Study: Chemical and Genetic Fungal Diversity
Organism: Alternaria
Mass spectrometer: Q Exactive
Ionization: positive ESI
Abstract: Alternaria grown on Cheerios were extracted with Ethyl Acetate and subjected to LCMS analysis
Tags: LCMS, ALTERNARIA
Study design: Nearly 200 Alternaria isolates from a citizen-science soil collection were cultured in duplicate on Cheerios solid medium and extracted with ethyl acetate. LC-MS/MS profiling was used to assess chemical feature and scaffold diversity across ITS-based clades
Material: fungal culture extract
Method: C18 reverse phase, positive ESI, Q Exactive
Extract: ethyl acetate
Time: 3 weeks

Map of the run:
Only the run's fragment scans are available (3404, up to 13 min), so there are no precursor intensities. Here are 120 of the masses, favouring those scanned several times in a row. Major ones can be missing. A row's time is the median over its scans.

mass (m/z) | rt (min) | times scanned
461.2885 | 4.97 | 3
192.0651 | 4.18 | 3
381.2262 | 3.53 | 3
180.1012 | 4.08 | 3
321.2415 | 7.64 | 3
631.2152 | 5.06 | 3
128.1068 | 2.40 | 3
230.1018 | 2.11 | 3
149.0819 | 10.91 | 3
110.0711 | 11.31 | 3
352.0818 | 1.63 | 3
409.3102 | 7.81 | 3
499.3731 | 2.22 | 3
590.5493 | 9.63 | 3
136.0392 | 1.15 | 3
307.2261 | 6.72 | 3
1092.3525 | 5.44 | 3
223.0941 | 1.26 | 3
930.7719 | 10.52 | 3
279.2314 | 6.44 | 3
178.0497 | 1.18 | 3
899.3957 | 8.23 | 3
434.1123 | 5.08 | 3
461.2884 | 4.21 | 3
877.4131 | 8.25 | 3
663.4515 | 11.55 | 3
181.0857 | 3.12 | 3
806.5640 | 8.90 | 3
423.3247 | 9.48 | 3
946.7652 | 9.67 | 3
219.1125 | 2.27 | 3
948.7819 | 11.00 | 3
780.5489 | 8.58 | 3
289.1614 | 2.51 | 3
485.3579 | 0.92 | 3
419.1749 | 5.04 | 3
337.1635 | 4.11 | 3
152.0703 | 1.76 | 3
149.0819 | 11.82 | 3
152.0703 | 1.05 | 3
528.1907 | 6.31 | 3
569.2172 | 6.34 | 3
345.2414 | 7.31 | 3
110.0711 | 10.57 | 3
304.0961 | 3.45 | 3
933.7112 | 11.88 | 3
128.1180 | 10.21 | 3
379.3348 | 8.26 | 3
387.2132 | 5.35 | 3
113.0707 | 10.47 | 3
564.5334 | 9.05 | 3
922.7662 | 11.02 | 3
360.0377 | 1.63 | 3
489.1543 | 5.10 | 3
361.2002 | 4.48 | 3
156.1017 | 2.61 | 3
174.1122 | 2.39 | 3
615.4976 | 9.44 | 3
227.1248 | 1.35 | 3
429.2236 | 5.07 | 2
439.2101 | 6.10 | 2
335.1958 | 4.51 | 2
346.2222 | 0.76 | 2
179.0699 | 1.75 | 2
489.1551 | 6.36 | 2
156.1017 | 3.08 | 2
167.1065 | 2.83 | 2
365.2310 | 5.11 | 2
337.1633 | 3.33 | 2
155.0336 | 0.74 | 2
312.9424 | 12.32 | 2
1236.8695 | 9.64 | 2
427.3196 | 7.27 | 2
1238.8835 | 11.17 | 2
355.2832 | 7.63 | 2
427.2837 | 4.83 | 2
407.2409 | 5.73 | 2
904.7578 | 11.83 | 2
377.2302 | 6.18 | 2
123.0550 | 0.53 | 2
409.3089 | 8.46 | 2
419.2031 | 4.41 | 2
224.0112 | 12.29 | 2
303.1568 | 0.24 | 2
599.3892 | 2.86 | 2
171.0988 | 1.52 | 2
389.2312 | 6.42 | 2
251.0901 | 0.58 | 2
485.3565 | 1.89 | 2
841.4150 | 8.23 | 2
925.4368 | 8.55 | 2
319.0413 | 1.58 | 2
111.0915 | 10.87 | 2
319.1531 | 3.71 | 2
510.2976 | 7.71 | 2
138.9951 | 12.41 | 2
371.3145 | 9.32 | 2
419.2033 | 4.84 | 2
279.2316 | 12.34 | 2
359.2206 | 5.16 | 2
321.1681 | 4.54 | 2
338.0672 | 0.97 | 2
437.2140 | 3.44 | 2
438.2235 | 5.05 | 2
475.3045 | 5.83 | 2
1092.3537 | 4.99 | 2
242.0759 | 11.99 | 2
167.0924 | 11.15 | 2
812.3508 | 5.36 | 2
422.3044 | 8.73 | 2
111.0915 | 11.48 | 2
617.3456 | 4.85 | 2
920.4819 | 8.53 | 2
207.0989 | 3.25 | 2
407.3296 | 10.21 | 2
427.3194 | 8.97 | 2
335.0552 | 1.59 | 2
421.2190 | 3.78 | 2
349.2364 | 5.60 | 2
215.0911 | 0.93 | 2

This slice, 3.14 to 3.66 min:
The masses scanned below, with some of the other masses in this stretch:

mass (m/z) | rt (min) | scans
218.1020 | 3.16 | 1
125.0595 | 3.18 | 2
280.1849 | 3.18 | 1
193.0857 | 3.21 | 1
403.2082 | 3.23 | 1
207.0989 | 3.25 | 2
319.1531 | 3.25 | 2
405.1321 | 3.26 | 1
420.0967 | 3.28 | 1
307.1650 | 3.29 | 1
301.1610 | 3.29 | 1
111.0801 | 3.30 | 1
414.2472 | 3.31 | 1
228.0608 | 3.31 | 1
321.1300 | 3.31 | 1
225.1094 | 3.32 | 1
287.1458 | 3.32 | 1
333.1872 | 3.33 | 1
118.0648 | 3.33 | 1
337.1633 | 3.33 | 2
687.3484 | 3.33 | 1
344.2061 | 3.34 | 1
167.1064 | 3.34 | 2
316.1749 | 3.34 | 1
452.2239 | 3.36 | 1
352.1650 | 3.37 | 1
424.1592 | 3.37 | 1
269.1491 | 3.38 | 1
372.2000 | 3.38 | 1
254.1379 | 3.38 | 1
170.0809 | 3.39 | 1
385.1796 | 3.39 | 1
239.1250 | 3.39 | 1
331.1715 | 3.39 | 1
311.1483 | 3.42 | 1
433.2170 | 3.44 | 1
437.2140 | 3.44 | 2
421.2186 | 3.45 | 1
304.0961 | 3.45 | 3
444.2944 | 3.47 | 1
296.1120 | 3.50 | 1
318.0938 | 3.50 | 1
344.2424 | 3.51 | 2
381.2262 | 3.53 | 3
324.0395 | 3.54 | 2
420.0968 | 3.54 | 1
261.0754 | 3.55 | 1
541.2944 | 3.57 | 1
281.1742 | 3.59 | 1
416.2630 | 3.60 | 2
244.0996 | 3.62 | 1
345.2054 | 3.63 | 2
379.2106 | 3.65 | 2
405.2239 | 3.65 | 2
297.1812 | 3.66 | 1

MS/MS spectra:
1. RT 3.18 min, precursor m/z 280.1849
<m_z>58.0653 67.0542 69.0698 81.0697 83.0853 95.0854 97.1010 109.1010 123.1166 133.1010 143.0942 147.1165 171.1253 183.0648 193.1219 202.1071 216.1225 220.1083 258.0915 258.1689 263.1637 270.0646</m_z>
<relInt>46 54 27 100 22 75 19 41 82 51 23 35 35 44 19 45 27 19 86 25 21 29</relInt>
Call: Low-mass fragments fit 147.1165 C11H15+, 133.1010 C10H13+, 123.1166 C9H15+, 109.1010 C8H13+, 97.1010 C7H13+, 95.0854 C7H11+, 83.0853 C6H11+, 81.0697 C6H9+, 69.0698 C5H9+, 67.0542 C5H7+, 58.0653 C3H8N+.

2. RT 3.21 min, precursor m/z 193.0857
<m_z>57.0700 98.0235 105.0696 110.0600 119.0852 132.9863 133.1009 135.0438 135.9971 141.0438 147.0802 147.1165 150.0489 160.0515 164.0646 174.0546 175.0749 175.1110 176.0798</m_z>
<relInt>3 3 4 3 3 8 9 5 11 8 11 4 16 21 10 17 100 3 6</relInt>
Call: Ion C11H13O3+, likely [M+H]+ of C11H12O3; structure open. A better scan would help confirm this.
Assigned peaks:
- 135.0438 C8H7O2+ loss of C3H6O
- 147.0802 C10H11O+ loss of CH2O2
- 160.0515 C10H8O2+•
- 175.0749 C11H11O2+ loss of H2O

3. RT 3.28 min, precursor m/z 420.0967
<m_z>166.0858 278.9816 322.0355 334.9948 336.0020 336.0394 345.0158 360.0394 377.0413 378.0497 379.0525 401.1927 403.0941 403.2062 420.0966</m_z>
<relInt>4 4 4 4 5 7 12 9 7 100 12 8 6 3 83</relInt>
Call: Probably not a sample metabolite as such: iron adduct ion, FeC18H24N2O6+.

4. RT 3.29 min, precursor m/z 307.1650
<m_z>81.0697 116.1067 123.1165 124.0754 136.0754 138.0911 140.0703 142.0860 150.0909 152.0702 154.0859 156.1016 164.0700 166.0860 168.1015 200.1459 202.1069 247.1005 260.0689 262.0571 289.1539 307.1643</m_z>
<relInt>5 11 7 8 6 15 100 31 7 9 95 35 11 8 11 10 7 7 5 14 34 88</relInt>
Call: Tentative composition C16H23N2O4+. A better scan would help confirm this.
Assigned peaks:
- 81.0697 C6H9+
- 116.1067 C6H14NO+
- 123.1165 C9H15+
- 124.0754 C7H10NO+
- 136.0754 C8H10NO+
- 138.0911 C8H12NO+
- 140.0703 C7H10NO2+
- 142.0860 C7H12NO2+
- 150.0909 C9H12NO+
- 152.0702 C8H10NO2+
- 154.0859 C8H12NO2+
- 156.1016 C8H14NO2+
- 164.0700 C9H10NO2+
- 166.0860 C9H12NO2+
- 168.1015 C9H14NO2+
- 202.1069 C9H16NO4+
- 289.1539 C16H21N2O3+ loss of H2O
- 307.1643 precursor

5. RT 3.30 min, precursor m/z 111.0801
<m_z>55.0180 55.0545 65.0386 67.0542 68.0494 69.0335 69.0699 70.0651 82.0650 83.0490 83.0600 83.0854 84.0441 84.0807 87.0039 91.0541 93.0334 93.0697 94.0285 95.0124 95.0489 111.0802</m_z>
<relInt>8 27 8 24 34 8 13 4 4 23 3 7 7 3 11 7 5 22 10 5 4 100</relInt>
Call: Precursor loses H2O to 93.0697, C2H4 to 83.0490, C2H2O to 69.0699, C4H8 to 55.0180. Low-mass fragments fit 95.0489 C6H7O+, 93.0697 C7H9+, 83.0854 C6H11+, 83.0600 C4H7N2+, 83.0490 C5H7O+, 82.0650 C5H8N+, 70.0651 C4H8N+, 69.0699 C5H9+, 69.0335 C4H5O+, 68.0494 C4H6N+, 67.0542 C5H7+, 65.0386 C5H5+, 55.0545 C4H7+, 55.0180 C3H3O+.

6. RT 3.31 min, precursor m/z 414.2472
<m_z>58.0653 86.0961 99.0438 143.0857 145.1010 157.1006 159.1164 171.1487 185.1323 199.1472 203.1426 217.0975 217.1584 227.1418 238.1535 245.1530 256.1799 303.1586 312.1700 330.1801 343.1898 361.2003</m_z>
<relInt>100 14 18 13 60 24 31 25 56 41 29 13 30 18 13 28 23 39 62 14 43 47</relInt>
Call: Tentative composition C21H36NO7+.
Assigned peaks:
- 99.0438 C5H7O2+
- 143.0857 C11H11+
- 145.1010 C11H13+
- 157.1006 C12H13+
- 159.1164 C12H15+
- 185.1323 C14H17+
- 199.1472 C15H19+
- 203.1426 C14H19O+
- 217.1584 C15H21O+
- 227.1418 C16H19O+
- 303.1586 C18H23O4+
- 343.1898 C21H27O4+
- 361.2003 C21H29O5+ loss of 2 H2O + NH3

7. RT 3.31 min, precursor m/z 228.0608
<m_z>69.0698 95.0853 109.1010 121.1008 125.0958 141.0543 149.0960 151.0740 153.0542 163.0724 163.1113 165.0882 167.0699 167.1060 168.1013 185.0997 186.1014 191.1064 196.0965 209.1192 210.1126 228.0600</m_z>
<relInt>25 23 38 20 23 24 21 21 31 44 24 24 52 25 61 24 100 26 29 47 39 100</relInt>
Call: Low-mass fragments fit 153.0542 C8H9O3+.

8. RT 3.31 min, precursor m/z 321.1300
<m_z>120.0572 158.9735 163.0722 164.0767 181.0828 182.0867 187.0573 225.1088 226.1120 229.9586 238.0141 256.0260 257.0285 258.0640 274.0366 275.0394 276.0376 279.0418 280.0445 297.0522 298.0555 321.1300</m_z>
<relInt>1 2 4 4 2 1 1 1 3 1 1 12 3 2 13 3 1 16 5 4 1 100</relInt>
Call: The ion is C15H22NaO6+. This ion alone may not settle the call.

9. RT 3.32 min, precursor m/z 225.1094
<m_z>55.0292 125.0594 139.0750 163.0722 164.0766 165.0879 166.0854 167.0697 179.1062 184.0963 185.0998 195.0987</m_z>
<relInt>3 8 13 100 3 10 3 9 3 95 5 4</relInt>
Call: Precursor loses C2H4O2 to 165.0879.

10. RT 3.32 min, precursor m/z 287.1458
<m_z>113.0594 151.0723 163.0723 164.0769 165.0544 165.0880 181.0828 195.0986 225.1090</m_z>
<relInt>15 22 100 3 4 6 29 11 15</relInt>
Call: Candidate ion formulas, none certain: C12H24NaO6+, score 0.15.

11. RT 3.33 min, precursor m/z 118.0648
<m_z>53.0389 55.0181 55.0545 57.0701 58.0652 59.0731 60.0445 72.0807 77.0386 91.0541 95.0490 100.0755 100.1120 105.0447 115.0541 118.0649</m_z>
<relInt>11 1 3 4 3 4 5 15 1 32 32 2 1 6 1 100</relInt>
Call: The ion is C8H8N+.

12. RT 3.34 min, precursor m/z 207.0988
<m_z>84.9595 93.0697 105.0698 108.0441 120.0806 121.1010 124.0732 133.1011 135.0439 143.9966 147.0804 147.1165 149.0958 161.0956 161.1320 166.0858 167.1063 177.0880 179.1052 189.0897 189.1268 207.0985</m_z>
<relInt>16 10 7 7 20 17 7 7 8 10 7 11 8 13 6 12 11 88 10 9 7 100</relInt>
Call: Precursor loses CO to 179.1052, CH2O to 177.0880. Low-mass fragments fit 167.1063 C10H15O2+, 121.1010 C9H13+, 93.0697 C7H9+.

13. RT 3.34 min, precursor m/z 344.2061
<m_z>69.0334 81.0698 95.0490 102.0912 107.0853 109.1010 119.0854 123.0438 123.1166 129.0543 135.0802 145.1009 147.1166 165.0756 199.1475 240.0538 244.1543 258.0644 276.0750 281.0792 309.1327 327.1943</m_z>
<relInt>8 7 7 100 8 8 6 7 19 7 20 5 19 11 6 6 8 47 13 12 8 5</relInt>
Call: Tentative composition C17H30NO6+.
Assigned peaks:
- 69.0334 C4H5O+
- 81.0698 C6H9+
- 95.0490 C6H7O+
- 107.0853 C8H11+
- 109.1010 C8H13+
- 119.0854 C9H11+
- 123.0438 C7H7O2+
- 123.1166 C9H15+
- 129.0543 C6H9O3+
- 135.0802 C9H11O+
- 145.1009 C11H13+
- 147.1166 C11H15+
- 165.0756 C6H13O5+
- 199.1475 C15H19+
- 244.1543 C12H22NO4+

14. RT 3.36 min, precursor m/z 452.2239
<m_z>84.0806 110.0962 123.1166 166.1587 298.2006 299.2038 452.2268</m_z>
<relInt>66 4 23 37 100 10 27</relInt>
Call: Tentatively COC(=O)CCC(=O)OCCN1C(C)(C)CC(OC(=O)CCC(=O)OC)CC1(C)C (C21H35NO8, [M+Na]+).
Structure candidates for C21H35NO8 [M+Na]+, most likely first:
- COC(=O)CCC(=O)OCCN1C(C)(C)CC(OC(=O)CCC(=O)OC)CC1(C)C (52%)
- other (48%)
Assigned peaks:
- 84.0806 C5H10N+
- 110.0962 C7H12N+
- 123.1166 C9H15+
- 166.1587 C11H20N+
- 298.2006 C16H28NO4+
- 452.2268 precursor

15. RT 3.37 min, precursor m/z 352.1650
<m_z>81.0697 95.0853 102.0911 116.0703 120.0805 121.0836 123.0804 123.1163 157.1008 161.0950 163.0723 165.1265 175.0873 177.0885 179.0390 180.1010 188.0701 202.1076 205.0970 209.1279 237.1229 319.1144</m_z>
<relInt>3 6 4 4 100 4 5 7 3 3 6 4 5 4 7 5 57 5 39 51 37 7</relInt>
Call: [M+H]+ of C20H21N3O3; a weak lead is Trp-Phe, NC(Cc1c[nH]c2ccccc12)C(=O)NC(Cc1ccccc1)C(=O)O or something close to it. A better scan would help confirm this.
Assigned peaks:
- 95.0853 C7H11+
- 120.0805 C8H10N+
- 123.0804 C8H11O+
- 123.1163 C9H15+
- 180.1010 C10H14NO2+
- 188.0701 C11H10NO2+
- 205.0970 C11H13N2O2+
- 209.1279 C11H17N2O2+
- 237.1229 C12H17N2O3+

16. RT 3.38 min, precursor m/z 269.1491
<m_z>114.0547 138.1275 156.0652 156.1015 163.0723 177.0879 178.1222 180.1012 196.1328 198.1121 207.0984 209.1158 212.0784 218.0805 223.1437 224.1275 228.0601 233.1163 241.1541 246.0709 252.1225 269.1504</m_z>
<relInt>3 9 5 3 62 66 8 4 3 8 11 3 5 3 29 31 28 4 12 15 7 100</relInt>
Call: Tentative composition C13H21N2O4+. A better scan would help confirm this.

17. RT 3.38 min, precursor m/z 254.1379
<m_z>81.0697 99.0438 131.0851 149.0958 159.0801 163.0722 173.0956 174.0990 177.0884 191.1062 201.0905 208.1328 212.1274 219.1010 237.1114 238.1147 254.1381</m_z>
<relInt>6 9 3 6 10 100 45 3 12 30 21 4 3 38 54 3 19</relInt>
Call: Ion C13H20NO4+, likely [M+NH4]+ of C13H16O4; structure open.
Assigned peaks:
- 81.0697 C6H9+
- 99.0438 C5H7O2+
- 149.0958 C10H13O+
- 159.0801 C11H11O+
- 173.0956 C12H13O+
- 191.1062 C12H15O2+ loss of CH5NO2
- 201.0905 C13H13O2+ loss of 2 H2O + NH3
- 219.1010 C13H15O3+ loss of H2O + NH3
- 237.1114 C13H17O4+ loss of NH3
- 254.1381 precursor

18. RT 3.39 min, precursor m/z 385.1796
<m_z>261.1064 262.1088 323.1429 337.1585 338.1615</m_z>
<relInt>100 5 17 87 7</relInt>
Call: Tentative composition C13H26N6NaO6+.
Structure candidates for C13H26N6O6 [M+Na]+, most likely first:
- COCN(COC)c1nc(N(CO)CO)nc(N(COC)COC)n1 (32%)
- COCN(CO)c1nc(N(CO)COC)nc(N(COC)COC)n1 (12%)
- other (56%)
Assigned peaks:
- 261.1064 C8H15N5O5+•
- 323.1429 C11H20N6NaO4+ loss of C2H6O2
- 337.1585 C12H22N6NaO4+ loss of CH4O2

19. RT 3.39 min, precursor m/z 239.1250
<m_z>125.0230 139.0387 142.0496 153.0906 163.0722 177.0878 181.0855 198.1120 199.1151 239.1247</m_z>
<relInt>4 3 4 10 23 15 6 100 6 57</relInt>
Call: Tentative composition C11H20NaO4+. The call may need more than this one scan.

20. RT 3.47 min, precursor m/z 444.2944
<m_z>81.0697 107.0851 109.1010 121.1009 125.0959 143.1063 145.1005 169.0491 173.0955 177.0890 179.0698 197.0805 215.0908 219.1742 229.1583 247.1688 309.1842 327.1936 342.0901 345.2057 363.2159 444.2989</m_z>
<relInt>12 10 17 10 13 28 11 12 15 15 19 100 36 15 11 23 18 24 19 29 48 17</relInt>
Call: Tentative composition C23H42NO7+.
Assigned peaks:
- 81.0697 C6H9+
- 107.0851 C8H11+
- 109.1010 C8H13+
- 121.1009 C9H13+
- 125.0959 C8H13O+
- 143.1063 C8H15O2+
- 145.1005 C11H13+
- 169.0491 C8H9O4+
- 173.0955 C12H13O+
- 179.0698 C10H11O3+
- 197.0805 C10H13O4+
- 215.0908 C10H15O5+
- 219.1742 C15H23O+
- 229.1583 C16H21O+
- 345.2057 C21H29O4+
- 363.2159 C21H31O5+
- 444.2989 precursor

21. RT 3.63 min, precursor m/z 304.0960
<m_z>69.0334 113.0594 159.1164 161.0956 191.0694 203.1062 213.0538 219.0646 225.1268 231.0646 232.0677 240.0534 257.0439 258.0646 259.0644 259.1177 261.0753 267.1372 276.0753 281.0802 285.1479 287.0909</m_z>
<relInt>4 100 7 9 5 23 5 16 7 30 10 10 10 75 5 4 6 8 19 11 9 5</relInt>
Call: Low-mass fragments fit 113.0594 C6H9O2+.

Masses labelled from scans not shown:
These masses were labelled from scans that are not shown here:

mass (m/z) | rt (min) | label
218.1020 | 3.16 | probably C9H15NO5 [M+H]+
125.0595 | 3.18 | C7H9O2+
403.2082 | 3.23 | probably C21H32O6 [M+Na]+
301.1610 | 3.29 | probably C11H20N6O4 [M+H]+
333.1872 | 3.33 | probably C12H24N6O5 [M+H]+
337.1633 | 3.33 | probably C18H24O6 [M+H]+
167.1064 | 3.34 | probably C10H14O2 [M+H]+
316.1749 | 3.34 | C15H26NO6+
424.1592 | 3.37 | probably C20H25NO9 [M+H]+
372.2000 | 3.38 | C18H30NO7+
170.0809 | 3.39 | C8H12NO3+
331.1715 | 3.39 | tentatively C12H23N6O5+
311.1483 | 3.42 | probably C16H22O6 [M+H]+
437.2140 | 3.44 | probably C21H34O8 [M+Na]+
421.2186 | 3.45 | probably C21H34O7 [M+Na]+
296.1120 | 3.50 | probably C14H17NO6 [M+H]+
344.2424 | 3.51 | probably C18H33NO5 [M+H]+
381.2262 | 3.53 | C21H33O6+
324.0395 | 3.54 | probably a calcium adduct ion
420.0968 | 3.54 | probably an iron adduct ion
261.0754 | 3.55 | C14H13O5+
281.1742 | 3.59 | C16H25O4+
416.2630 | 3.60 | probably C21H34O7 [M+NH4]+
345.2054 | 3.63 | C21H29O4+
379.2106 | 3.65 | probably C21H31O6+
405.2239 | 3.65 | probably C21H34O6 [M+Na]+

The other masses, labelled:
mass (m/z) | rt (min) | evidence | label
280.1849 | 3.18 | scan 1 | unknown
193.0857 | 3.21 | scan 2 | probably C11H12O3 [M+H]+
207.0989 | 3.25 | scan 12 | unknown
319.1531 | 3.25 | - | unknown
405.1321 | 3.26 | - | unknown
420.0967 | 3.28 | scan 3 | probably an iron adduct ion
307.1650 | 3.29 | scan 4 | tentatively C16H23N2O4+
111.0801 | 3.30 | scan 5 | unknown
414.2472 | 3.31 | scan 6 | tentatively C21H36NO7+
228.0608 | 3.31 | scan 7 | unknown
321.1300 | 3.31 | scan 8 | probably C15H22NaO6+
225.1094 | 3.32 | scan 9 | unknown
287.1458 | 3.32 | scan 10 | unknown
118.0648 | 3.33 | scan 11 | probably C8H8N+
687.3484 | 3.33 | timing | probably [2M+Na]+ of the molecule that gives 333.1872 (C12H24N6O5)
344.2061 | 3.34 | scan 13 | tentatively C17H30NO6+
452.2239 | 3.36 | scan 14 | tentatively COC(=O)CCC(=O)OCCN1C(C)(C)CC(OC(=O)CCC(=O)OC)CC1(C)C, C21H35NO8 [M+Na]+, usually a lab contaminant
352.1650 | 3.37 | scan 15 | tentatively Trp-Phe or an isomer, C20H21N3O3 [M+H]+
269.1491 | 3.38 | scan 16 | tentatively C13H21N2O4+
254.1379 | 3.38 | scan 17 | probably C13H16O4 [M+NH4]+
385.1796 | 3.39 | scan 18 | tentatively C13H26N6NaO6+
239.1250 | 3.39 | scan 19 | tentatively C11H20NaO4+
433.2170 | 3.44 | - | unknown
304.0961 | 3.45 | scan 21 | unknown
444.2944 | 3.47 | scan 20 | tentatively C23H42NO7+
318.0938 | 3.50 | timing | probably [M+Na]+ of the molecule that gives 296.1120 (C14H17NO6)
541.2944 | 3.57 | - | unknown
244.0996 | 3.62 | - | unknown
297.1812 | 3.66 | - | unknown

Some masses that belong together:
- At 3.33 min, 2 masses probably come from one molecule, C12H24N6O5: 333.1872 [M+H]+ and 687.3484 [2M+Na]+.
- At 3.50 min, 2 masses probably come from one molecule, C14H17NO6: 296.1120 [M+H]+ and 318.0938 [M+Na]+.